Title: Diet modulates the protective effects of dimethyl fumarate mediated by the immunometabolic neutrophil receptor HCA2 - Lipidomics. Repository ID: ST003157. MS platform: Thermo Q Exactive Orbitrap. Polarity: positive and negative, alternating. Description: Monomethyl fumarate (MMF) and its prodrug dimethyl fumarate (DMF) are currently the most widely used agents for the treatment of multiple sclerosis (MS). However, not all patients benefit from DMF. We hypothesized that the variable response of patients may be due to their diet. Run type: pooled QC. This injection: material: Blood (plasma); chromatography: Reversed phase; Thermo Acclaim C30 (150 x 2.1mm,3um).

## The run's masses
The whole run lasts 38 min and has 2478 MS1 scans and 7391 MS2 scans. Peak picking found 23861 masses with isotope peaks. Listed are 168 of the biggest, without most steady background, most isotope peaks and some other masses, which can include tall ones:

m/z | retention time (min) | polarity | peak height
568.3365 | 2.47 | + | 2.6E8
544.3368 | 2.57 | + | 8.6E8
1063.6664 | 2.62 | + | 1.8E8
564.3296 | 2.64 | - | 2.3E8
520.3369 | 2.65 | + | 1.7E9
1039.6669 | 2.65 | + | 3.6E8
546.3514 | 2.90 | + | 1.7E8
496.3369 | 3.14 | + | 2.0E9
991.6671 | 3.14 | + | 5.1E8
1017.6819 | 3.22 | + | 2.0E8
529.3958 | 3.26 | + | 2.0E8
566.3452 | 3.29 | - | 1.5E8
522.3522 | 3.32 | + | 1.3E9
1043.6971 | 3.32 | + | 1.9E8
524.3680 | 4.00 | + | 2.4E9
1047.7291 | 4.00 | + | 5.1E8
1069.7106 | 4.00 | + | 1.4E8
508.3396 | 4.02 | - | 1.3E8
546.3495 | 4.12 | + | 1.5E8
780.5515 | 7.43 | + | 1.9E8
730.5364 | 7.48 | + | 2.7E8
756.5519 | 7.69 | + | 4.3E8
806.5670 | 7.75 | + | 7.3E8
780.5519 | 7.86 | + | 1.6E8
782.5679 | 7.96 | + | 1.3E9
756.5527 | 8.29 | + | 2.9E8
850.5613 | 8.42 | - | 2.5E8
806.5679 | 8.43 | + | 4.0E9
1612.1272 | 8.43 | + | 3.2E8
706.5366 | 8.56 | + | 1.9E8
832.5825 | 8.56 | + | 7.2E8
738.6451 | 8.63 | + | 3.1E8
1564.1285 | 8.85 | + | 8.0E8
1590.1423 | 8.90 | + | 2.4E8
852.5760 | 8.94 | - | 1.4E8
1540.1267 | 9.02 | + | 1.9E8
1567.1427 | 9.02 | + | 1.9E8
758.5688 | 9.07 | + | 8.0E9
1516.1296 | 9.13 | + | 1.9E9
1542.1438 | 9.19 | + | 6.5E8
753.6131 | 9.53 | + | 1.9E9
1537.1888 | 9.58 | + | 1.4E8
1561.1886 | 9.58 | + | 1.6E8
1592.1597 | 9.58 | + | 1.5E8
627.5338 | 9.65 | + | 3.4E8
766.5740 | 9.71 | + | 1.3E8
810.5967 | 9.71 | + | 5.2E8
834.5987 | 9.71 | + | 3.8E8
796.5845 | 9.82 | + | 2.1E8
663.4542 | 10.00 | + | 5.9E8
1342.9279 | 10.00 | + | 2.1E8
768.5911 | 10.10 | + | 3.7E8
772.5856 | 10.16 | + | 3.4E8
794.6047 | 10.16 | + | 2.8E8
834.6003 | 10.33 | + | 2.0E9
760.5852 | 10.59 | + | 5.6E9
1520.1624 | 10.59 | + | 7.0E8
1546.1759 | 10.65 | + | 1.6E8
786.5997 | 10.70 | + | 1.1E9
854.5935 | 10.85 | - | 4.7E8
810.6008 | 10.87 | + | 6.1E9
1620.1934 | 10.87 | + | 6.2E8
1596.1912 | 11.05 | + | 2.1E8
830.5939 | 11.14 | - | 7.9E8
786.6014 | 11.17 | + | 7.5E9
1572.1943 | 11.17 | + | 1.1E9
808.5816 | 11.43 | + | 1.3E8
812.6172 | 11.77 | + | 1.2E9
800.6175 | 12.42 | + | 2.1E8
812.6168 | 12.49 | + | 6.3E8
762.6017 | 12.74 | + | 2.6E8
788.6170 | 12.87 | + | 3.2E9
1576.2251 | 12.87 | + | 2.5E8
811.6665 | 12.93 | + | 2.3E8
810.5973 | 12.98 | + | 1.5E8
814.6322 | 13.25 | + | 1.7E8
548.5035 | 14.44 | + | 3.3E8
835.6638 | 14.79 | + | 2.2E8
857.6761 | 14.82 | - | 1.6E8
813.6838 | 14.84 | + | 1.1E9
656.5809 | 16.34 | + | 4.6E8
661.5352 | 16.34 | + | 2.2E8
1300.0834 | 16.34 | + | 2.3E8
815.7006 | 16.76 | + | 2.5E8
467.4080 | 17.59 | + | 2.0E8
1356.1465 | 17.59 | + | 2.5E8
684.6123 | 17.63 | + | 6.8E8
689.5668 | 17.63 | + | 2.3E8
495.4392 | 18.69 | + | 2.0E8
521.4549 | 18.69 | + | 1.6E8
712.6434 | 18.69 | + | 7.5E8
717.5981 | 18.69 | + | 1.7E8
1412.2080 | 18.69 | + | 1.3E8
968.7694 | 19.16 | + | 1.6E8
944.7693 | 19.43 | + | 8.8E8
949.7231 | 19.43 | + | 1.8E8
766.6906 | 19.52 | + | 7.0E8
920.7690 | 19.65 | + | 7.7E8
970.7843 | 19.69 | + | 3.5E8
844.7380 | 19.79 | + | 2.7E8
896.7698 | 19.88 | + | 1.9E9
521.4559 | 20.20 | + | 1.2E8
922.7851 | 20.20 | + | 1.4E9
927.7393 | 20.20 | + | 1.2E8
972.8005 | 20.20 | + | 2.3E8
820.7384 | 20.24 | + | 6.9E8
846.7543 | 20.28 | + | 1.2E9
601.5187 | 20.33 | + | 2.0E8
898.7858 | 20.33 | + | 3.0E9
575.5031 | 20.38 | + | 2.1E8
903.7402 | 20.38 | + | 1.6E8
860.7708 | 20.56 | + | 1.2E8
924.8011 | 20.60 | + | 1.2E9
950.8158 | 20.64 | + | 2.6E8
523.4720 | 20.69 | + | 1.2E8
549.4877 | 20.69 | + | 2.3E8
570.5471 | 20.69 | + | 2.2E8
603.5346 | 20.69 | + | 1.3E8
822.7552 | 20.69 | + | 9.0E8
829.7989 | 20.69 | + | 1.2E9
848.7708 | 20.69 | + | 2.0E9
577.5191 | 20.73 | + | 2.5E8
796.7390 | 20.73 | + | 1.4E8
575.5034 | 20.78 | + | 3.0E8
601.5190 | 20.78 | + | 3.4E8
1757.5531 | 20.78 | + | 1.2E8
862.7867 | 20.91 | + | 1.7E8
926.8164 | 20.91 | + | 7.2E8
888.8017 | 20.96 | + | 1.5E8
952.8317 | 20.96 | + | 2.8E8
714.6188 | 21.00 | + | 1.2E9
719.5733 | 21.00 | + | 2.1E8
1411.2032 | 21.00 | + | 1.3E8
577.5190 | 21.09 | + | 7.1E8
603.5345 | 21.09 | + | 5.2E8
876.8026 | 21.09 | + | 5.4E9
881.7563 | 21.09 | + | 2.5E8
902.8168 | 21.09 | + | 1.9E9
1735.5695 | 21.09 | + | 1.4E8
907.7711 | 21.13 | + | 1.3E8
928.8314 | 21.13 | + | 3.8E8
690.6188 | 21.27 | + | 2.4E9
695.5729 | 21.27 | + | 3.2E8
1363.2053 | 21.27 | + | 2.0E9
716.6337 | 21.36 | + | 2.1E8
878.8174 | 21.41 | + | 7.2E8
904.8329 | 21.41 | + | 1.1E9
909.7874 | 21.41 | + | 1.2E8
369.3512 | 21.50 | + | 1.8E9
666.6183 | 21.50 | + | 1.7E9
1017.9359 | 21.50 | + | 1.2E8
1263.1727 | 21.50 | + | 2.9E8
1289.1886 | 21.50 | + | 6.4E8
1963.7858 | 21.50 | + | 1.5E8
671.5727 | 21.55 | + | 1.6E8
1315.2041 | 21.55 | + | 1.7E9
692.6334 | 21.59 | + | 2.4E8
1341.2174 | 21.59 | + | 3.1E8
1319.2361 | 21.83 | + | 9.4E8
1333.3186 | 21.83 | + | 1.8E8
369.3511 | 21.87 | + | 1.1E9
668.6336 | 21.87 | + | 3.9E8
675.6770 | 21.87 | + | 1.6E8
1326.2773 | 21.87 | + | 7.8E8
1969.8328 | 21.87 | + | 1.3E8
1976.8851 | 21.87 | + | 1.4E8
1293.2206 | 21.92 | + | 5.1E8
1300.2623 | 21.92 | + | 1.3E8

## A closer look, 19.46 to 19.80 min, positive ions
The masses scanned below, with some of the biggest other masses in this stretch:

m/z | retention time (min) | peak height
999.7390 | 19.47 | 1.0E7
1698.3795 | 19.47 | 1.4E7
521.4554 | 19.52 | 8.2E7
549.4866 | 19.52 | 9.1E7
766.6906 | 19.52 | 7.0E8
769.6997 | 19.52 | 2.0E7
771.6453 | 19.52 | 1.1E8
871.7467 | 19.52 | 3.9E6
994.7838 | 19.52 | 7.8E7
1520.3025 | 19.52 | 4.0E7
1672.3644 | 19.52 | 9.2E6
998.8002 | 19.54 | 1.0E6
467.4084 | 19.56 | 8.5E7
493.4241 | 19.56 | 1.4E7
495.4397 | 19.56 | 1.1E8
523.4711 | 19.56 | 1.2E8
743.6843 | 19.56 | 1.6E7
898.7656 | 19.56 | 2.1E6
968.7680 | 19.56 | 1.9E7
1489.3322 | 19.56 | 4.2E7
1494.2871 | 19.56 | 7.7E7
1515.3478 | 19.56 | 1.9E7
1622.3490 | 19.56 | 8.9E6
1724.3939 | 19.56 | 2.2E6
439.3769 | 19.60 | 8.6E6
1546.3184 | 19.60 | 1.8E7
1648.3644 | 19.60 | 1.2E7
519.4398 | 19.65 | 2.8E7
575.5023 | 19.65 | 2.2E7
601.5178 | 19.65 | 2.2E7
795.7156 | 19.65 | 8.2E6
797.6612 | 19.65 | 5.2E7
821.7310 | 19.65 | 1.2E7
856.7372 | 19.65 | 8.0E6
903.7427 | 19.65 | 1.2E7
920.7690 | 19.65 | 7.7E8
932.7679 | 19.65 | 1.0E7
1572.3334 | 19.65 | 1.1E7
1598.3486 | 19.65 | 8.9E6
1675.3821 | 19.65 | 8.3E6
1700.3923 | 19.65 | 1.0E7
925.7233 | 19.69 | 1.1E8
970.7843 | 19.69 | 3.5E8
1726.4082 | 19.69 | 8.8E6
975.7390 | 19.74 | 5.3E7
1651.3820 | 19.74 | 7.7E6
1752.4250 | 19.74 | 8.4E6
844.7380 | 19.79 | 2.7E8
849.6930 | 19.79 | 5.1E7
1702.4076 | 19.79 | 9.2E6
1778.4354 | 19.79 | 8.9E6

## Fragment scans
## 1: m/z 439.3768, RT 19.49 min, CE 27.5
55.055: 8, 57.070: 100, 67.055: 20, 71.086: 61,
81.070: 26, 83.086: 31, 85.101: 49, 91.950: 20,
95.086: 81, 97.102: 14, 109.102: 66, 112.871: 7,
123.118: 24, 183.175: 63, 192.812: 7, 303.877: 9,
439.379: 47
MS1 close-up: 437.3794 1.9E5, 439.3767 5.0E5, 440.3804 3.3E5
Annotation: Fragments with one fitting formula: 123.118 C9H15+, 109.102 C8H13+, 97.102 C7H13+, 95.086 C7H11+, 85.101 C6H13+, 83.086 C6H11+, 81.070 C6H9+, 71.086 C5H11+, 67.055 C5H7+, 57.070 C4H9+, 55.055 C4H7+. No formula scored well. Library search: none.

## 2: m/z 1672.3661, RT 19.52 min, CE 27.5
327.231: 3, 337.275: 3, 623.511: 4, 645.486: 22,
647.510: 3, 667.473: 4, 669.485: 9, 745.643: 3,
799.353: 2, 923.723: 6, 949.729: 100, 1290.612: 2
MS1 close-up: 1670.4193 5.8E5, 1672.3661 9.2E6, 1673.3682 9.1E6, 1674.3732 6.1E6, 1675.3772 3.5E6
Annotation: Ion formula probably C106H184NaO12+. Another ion of the same compound would help confirm this. Much of the strong signal is not assigned to this ion.

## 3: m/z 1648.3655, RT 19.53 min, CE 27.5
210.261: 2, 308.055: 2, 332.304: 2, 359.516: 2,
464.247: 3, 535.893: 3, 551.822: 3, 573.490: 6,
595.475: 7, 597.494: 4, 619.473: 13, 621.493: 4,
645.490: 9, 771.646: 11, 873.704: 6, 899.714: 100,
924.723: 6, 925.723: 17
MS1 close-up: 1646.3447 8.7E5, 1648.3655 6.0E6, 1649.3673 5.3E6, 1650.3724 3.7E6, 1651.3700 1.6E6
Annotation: The ion is C104H184NaO12+. Another ion of the same compound would help confirm this. Much of the strong signal is not assigned to this ion.

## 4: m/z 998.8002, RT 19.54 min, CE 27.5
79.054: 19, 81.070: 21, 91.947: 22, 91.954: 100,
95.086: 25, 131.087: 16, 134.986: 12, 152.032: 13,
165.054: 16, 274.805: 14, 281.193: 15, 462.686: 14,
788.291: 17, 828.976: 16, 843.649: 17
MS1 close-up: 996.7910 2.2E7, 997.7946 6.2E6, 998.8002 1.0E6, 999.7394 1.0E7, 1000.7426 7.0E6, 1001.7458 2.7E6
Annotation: Fragments with one fitting formula: 131.087 C10H11+, 95.086 C7H11+, 81.070 C6H9+, 79.054 C6H7+. No formula scored well. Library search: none.

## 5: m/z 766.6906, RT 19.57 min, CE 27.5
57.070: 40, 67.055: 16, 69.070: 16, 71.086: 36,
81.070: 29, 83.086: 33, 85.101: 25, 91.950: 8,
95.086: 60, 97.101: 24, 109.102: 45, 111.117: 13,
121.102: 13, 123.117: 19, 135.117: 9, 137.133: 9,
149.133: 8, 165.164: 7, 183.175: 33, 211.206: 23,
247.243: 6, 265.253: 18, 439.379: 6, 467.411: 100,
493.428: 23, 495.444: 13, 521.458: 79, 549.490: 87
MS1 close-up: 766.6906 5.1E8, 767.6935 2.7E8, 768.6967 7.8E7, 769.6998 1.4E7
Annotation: Lipid: TG 44:1 (C47H88O6, [M+NH4]+).
Peak assignments: 57.070 C4H9+ | 67.055 C5H7+ | 69.070 C5H9+ | 71.086 C5H11+ | 81.070 C6H9+ | 83.086 C6H11+ | 85.101 C6H13+ | 95.086 C7H11+ | 97.101 C7H13+ | 109.102 C8H13+ | 111.117 C8H15+ | 121.102 C9H13+ | 123.117 C9H15+ | 135.117 C10H15+ | 137.133 C10H17+ | 149.133 C11H17+ | 165.164 C12H21+ | 183.175 C12H23O+ | 211.206 C14H27O+ | 247.243 C18H31+ | 265.253 C18H33O+ | 439.379 C27H51O4+ | 467.411 C29H55O4+ | 493.428 C31H57O4+ | 495.444 C31H59O4+ | 521.458 C33H61O4+ | 549.490 C35H65O4+

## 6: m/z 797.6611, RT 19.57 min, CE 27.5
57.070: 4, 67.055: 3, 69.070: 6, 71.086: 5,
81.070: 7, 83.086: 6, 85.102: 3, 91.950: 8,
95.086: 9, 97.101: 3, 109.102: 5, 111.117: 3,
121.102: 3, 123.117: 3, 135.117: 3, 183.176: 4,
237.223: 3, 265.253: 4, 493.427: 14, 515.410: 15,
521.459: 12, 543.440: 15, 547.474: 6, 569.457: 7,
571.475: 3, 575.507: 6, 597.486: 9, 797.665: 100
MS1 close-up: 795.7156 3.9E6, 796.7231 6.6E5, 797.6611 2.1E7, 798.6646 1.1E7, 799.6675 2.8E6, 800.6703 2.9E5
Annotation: Ion C49H90NaO6+, likely [M+Na]+ of C49H90O6; structure open. Likely class: Glycerolipids.
Peak assignments: 57.070 C4H9+ | 67.055 C5H7+ | 69.070 C5H9+ | 71.086 C5H11+ | 81.070 C6H9+ | 83.086 C6H11+ | 85.102 C6H13+ | 95.086 C7H11+ | 97.101 C7H13+ | 109.102 C8H13+ | 111.117 C8H15+ | 121.102 C9H13+ | 123.117 C9H15+ | 135.117 C10H15+ | 183.176 C12H23O+ | 237.223 C16H29O+ | 569.457 C35H62NaO4+ | 597.486 C37H66NaO4+ | 797.665 C49H90NaO6+ (precursor)

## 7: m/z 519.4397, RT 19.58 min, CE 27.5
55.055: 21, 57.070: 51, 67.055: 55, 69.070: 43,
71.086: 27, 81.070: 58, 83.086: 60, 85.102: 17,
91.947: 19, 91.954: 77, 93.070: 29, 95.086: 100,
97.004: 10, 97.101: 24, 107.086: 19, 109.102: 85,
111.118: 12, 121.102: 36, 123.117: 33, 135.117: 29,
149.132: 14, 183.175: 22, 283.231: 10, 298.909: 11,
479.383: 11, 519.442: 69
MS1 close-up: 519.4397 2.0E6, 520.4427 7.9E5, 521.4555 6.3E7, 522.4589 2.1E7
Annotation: Ion C33H59O4+, likely [M+H-H2O]+ of C33H60O5; structure open. Likely class: Glycerolipids.
Peak assignments: 55.055 C4H7+ | 57.070 C4H9+ | 67.055 C5H7+ | 69.070 C5H9+ | 71.086 C5H11+ | 81.070 C6H9+ | 83.086 C6H11+ | 85.102 C6H13+ | 93.070 C7H9+ | 95.086 C7H11+ | 97.101 C7H13+ | 107.086 C8H11+ | 109.102 C8H13+ | 111.118 C8H15+ | 121.102 C9H13+ | 123.117 C9H15+ | 135.117 C10H15+ | 183.175 C12H23O+ | 519.442 C33H59O4+ (precursor)

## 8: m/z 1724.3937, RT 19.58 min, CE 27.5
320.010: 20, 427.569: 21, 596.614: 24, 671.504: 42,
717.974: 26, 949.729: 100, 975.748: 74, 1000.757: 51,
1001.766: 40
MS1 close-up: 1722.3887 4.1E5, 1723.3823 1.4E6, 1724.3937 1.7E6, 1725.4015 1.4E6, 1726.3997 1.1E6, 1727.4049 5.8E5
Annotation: Ion formula probably C110H188NaO12+. Another ion of the same compound would help confirm this. Much of the strong signal is not assigned to this ion.

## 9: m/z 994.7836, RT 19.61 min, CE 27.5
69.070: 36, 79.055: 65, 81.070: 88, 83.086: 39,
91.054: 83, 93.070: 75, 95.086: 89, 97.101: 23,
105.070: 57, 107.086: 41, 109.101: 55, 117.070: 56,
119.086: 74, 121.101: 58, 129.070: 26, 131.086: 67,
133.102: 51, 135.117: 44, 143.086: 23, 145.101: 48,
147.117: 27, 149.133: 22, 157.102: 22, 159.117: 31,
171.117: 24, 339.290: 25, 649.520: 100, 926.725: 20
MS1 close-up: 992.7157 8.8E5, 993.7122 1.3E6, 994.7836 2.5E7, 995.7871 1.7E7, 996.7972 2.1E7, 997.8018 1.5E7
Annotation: The ion is C65H104NO6+. Likely class: Glycerolipids.
Peak assignments: 69.070 C5H9+ | 79.055 C6H7+ | 81.070 C6H9+ | 83.086 C6H11+ | 91.054 C7H7+ | 93.070 C7H9+ | 95.086 C7H11+ | 97.101 C7H13+ | 105.070 C8H9+ | 107.086 C8H11+ | 109.101 C8H13+ | 117.070 C9H9+ | 119.086 C9H11+ | 121.101 C9H13+ | 129.070 C10H9+ | 131.086 C10H11+ | 133.102 C10H13+ | 135.117 C10H15+ | 143.086 C11H11+ | 145.101 C11H13+ | 147.117 C11H15+ | 149.133 C11H17+ | 157.102 C12H13+ | 159.117 C12H15+ | 171.117 C13H15+ | 339.290 C21H39O3+ | 649.520 C43H69O4+ | 926.725 C60H96NO6+ (C5H8 lost)

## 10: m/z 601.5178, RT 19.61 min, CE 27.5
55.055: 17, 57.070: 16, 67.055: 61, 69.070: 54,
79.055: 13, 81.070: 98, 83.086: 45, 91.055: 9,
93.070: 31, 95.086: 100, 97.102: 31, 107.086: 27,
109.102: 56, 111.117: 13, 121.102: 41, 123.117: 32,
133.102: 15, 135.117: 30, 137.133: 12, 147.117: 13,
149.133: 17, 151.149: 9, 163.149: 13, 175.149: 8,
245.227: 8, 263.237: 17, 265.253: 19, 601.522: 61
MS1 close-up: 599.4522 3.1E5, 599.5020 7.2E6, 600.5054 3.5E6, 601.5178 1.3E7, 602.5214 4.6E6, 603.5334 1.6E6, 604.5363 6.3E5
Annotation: Ion C39H69O4+, likely [M+H-H2O]+ of C39H70O5; structure open. Likely class: Glycerolipids.
Peak assignments: 55.055 C4H7+ | 57.070 C4H9+ | 67.055 C5H7+ | 69.070 C5H9+ | 79.055 C6H7+ | 81.070 C6H9+ | 83.086 C6H11+ | 91.055 C7H7+ | 93.070 C7H9+ | 95.086 C7H11+ | 97.102 C7H13+ | 107.086 C8H11+ | 109.102 C8H13+ | 111.117 C8H15+ | 121.102 C9H13+ | 123.117 C9H15+ | 133.102 C10H13+ | 135.117 C10H15+ | 137.133 C10H17+ | 147.117 C11H15+ | 149.133 C11H17+ | 151.149 C11H19+ | 163.149 C12H19+ | 175.149 C13H19+ | 245.227 C18H29+ | 263.237 C18H31O+ | 265.253 C18H33O+ | 601.522 C39H69O4+ (precursor)

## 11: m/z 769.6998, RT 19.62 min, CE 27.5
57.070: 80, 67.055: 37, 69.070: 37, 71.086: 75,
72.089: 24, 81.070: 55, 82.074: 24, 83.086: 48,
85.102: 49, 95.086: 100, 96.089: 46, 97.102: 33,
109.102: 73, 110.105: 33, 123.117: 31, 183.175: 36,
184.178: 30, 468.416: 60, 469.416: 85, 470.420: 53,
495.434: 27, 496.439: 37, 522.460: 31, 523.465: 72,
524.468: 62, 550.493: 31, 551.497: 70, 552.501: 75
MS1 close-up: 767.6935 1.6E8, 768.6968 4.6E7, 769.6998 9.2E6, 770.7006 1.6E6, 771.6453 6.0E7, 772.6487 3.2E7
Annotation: Fragments with one fitting formula: 123.117 C9H15+, 109.102 C8H13+, 97.102 C7H13+, 95.086 C7H11+, 85.102 C6H13+, 83.086 C6H11+, 81.070 C6H9+, 71.086 C5H11+, 69.070 C5H9+, 67.055 C5H7+, 57.070 C4H9+. No formula scored well. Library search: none.

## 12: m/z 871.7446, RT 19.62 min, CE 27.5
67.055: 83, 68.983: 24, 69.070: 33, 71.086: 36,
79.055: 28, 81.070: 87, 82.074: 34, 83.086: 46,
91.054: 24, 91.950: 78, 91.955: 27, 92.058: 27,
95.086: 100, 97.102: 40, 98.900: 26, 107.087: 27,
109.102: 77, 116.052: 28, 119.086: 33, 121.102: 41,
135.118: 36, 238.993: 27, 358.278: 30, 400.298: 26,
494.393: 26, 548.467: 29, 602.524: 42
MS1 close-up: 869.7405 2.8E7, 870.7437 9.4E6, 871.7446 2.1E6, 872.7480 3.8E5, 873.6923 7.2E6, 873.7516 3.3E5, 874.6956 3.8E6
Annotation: Fragments with one fitting formula: 135.118 C10H15+, 121.102 C9H13+, 119.086 C9H11+, 109.102 C8H13+, 107.087 C8H11+, 97.102 C7H13+, 95.086 C7H11+, 91.054 C7H7+, 83.086 C6H11+, 81.070 C6H9+, 79.055 C6H7+, 71.086 C5H11+, 69.070 C5H9+, 67.055 C5H7+. Possible markers: 91.054 (benzyl or tropylium). No formula scored well. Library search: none.

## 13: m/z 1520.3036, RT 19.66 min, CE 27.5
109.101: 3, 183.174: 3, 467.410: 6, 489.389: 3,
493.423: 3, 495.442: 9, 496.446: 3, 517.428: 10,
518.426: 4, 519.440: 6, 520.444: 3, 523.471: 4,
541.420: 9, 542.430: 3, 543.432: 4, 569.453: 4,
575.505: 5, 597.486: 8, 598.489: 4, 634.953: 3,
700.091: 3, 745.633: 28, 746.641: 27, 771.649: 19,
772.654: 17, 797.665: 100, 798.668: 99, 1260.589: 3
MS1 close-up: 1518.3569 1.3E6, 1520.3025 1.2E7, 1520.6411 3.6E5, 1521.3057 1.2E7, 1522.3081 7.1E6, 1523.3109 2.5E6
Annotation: Ion formula probably C94H176NaO12+. Another ion of the same compound would help confirm this. Much of the strong signal is not assigned to this ion.

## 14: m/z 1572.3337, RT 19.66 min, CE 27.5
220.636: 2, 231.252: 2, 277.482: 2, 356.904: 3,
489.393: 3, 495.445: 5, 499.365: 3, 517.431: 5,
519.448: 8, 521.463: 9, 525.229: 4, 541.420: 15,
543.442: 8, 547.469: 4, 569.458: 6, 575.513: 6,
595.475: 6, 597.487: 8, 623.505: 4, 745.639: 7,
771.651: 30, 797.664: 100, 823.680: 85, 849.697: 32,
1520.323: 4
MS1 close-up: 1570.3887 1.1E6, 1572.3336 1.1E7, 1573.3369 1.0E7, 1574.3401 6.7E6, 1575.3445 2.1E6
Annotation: Elutes with scan 6, and the two masses fit one molecule, C49H90O6, as [M+Na]+ there and [2M+Na]+ here. The ion is then C98H180NaO12+.

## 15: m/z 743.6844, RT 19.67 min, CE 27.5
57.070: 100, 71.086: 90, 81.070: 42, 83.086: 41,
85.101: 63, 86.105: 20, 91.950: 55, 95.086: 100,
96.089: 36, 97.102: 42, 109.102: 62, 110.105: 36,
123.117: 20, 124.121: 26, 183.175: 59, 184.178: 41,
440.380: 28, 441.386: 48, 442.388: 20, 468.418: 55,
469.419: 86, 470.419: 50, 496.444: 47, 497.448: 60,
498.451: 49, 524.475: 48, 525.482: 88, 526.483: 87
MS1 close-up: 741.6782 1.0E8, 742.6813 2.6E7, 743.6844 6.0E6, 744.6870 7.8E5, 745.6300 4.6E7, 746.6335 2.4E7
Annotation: Fragments with one fitting formula: 123.117 C9H15+, 109.102 C8H13+, 97.102 C7H13+, 95.086 C7H11+, 85.101 C6H13+, 83.086 C6H11+, 81.070 C6H9+, 71.086 C5H11+, 57.070 C4H9+. No formula scored well. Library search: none.

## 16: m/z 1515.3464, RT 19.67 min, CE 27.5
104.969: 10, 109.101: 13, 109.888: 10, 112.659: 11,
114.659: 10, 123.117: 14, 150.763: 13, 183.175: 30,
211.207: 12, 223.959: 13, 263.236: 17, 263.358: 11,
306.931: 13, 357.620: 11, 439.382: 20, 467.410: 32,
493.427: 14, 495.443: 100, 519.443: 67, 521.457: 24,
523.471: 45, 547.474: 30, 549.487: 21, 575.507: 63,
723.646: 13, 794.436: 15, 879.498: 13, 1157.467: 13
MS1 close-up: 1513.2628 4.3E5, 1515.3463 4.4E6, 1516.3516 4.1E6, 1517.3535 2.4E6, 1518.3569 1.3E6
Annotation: Appears at about the same time as scan 5, and the two masses fit one molecule, C47H88O6, as [M+NH4]+ there and [2M+NH4]+ here. That would make the ion C94H180NO12+.

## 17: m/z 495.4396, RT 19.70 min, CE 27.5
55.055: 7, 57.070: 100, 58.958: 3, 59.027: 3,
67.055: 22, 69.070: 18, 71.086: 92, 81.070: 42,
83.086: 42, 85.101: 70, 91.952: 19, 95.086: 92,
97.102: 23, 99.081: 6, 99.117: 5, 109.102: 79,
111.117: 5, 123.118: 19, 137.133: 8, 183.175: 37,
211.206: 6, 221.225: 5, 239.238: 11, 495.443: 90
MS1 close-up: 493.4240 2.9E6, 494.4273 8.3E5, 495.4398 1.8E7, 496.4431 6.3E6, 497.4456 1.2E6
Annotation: Ion formula probably C31H59O4+.
Peak assignments: 55.055 C4H7+ | 57.070 C4H9+ | 67.055 C5H7+ | 69.070 C5H9+ | 71.086 C5H11+ | 81.070 C6H9+ | 83.086 C6H11+ | 85.101 C6H13+ | 95.086 C7H11+ | 97.102 C7H13+ | 99.081 C6H11O+ | 99.117 C7H15+ | 109.102 C8H13+ | 111.117 C8H15+ | 123.118 C9H15+ | 137.133 C10H17+ | 183.175 C12H23O+ | 211.206 C14H27O+ | 221.225 C16H29+ | 239.238 C16H31O+ | 495.443 C31H59O4+ (precursor)

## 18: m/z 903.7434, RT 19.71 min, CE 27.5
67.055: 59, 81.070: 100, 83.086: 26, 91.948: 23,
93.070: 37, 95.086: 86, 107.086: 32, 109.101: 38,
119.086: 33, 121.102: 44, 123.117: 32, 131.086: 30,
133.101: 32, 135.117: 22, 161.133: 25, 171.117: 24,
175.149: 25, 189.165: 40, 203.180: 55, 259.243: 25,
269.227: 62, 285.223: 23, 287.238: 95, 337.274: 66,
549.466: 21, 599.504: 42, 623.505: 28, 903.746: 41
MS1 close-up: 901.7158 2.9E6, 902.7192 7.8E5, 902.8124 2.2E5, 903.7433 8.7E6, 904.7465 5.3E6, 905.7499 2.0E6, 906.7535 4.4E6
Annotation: Ion formula probably C59H99O6+.
Peak assignments: 67.055 C5H7+ | 81.070 C6H9+ | 83.086 C6H11+ | 93.070 C7H9+ | 95.086 C7H11+ | 107.086 C8H11+ | 109.101 C8H13+ | 119.086 C9H11+ | 121.102 C9H13+ | 123.117 C9H15+ | 131.086 C10H11+ | 133.101 C10H13+ | 135.117 C10H15+ | 161.133 C12H17+ | 171.117 C13H15+ | 175.149 C13H19+ | 189.165 C14H21+ | 203.180 C15H23+ | 259.243 C19H31+ | 269.227 C20H29+ | 285.223 C20H29O+ | 287.238 C20H31O+ | 337.274 C21H37O3+ | 549.466 C38H61O2+ | 599.504 C39H67O4+ | 623.505 C41H67O4+ | 903.746 C59H99O6+ (precursor)

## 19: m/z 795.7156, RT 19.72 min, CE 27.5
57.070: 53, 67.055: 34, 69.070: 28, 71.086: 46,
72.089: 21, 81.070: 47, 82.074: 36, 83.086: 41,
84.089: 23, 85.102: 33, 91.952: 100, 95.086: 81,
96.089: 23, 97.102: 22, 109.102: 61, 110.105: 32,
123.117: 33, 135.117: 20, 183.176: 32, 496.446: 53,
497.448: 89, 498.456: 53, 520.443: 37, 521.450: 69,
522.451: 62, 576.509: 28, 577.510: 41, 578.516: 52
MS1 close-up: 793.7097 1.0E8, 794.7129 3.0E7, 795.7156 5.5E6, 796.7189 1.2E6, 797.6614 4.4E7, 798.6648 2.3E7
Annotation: Ion formula probably C48H95N2O6+. Another ion of the same compound would help confirm this.
Peak assignments: 57.070 C4H9+ | 67.055 C5H7+ | 69.070 C5H9+ | 71.086 C5H11+ | 81.070 C6H9+ | 83.086 C6H11+ | 85.102 C6H13+ | 95.086 C7H11+ | 97.102 C7H13+ | 109.102 C8H13+ | 123.117 C9H15+ | 135.117 C10H15+ | 183.176 C12H23O+ | 498.456 C30H60NO4+ | 521.450 C28H61N2O6+ | 522.451 C32H60NO4+ | 578.516 C36H68NO4+

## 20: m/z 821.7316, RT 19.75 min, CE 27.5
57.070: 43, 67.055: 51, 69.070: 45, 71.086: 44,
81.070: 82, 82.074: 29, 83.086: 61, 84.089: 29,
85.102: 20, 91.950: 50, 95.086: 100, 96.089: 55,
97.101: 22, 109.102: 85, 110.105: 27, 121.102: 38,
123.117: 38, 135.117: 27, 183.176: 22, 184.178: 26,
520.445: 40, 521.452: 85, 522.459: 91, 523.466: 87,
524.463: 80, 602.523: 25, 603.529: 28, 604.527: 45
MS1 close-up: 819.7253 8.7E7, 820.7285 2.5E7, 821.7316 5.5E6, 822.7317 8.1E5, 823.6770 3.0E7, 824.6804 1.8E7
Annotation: Ion formula probably C50H97N2O6+. Another ion of the same compound would help confirm this.
Peak assignments: 57.070 C4H9+ | 67.055 C5H7+ | 69.070 C5H9+ | 71.086 C5H11+ | 81.070 C6H9+ | 83.086 C6H11+ | 85.102 C6H13+ | 95.086 C7H11+ | 97.101 C7H13+ | 109.102 C8H13+ | 121.102 C9H13+ | 123.117 C9H15+ | 135.117 C10H15+ | 183.176 C12H23O+ | 521.452 C28H61N2O6+ | 603.529 C34H71N2O6+ | 604.527 C38H70NO4+

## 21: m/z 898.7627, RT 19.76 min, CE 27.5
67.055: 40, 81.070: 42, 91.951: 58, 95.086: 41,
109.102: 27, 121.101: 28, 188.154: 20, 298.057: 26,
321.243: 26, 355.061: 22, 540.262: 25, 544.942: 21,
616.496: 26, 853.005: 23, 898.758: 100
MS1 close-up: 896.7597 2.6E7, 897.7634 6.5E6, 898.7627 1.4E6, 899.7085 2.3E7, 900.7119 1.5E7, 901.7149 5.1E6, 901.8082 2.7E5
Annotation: Ion formula probably C57H102NO6+. What was isolated is the M+2 isotope of that ion.

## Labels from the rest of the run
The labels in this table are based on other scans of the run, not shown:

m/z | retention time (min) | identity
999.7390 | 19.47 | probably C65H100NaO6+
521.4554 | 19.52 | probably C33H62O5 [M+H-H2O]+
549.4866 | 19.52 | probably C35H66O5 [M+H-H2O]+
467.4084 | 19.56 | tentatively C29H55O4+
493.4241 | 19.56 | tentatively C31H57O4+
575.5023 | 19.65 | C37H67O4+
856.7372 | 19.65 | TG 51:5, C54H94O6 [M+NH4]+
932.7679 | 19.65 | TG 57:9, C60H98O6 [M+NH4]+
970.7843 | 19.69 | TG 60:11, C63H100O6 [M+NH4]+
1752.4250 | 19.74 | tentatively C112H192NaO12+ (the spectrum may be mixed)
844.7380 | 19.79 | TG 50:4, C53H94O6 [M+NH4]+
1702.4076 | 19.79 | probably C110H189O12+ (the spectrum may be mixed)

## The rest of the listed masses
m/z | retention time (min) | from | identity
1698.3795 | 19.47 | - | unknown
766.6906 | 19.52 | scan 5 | TG 44:1, C47H88O6 [M+NH4]+
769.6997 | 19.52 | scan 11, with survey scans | probably an isotope peak of 766.6906
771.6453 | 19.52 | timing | probably [M+Na]+ of the molecule that gives 766.6906 (TG 44:1)
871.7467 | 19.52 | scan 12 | unknown
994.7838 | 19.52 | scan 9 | C65H104NO6+
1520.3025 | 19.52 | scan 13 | tentatively C94H176NaO12+ (the spectrum may be mixed)
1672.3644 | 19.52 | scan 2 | tentatively C106H184NaO12+ (the spectrum may be mixed)
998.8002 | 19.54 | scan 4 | unknown
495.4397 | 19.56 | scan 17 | tentatively C31H59O4+
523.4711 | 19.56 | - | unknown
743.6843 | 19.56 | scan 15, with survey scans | probably an isotope peak of 740.6753
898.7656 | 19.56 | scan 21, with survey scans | probably an isotope peak of 894.7534
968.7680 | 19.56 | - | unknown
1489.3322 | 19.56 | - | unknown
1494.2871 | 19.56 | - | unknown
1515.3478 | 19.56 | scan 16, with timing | probably [2M+NH4]+ of the molecule that gives 766.6906 (TG 44:1)
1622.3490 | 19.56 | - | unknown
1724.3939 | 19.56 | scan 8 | tentatively C110H188NaO12+ (the spectrum may be mixed)
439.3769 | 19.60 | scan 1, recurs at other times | unknown (perhaps background, or a peak's tail)
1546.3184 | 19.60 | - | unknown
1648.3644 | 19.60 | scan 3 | probably C104H184NaO12+ (the spectrum may be mixed)
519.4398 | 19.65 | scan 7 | probably C33H60O5 [M+H-H2O]+
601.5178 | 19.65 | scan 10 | probably C39H70O5 [M+H-H2O]+
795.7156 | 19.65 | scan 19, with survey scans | probably an isotope peak of 792.7061, and not the ion that its scan alone suggests
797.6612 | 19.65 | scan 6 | probably C49H90O6 [M+Na]+
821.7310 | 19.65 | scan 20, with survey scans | probably an isotope peak of 818.7217, and not the ion that its scan alone suggests
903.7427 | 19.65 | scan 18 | tentatively C59H99O6+, which with 925.7233 and 920.7690 fits [M+H]+ of C59H98O6
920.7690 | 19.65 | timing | probably [M+NH4]+ of the molecule that gives 903.7427 (tentatively C59H98O6)
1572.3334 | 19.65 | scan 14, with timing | probably [2M+Na]+ of the molecule that gives 797.6612 (C49H90O6)
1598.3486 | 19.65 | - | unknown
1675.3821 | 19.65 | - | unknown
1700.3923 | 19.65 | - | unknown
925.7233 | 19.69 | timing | probably [M+Na]+ of the molecule that gives 903.7427 (tentatively C59H98O6)
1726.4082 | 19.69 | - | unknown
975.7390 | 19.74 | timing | probably [M+Na]+ of the molecule that gives 970.7843 (TG 60:11)
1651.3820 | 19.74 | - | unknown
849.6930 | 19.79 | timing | probably [M+Na]+ of the molecule that gives 844.7380 (TG 50:4)
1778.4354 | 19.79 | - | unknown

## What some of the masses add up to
- At 19.52 min, 3 masses probably come from one molecule, TG 44:1 (C47H88O6): 766.6906 [M+NH4]+, 771.6453 [M+Na]+ and 1515.3478 [2M+NH4]+.
- At 19.65 min, 2 masses probably come from one molecule, C49H90O6: 797.6612 [M+Na]+ and 1572.3334 [2M+Na]+.
- At 19.65 min, 3 masses probably come from one molecule, C59H98O6: 903.7427 [M+H]+, 925.7233 [M+Na]+ and 920.7690 [M+NH4]+.
- At 19.69 min, 2 masses probably come from one molecule, TG 60:11 (C63H100O6): 970.7843 [M+NH4]+ and 975.7390 [M+Na]+.
- At 19.79 min, 2 masses probably come from one molecule, TG 50:4 (C53H94O6): 844.7380 [M+NH4]+ and 849.6930 [M+Na]+.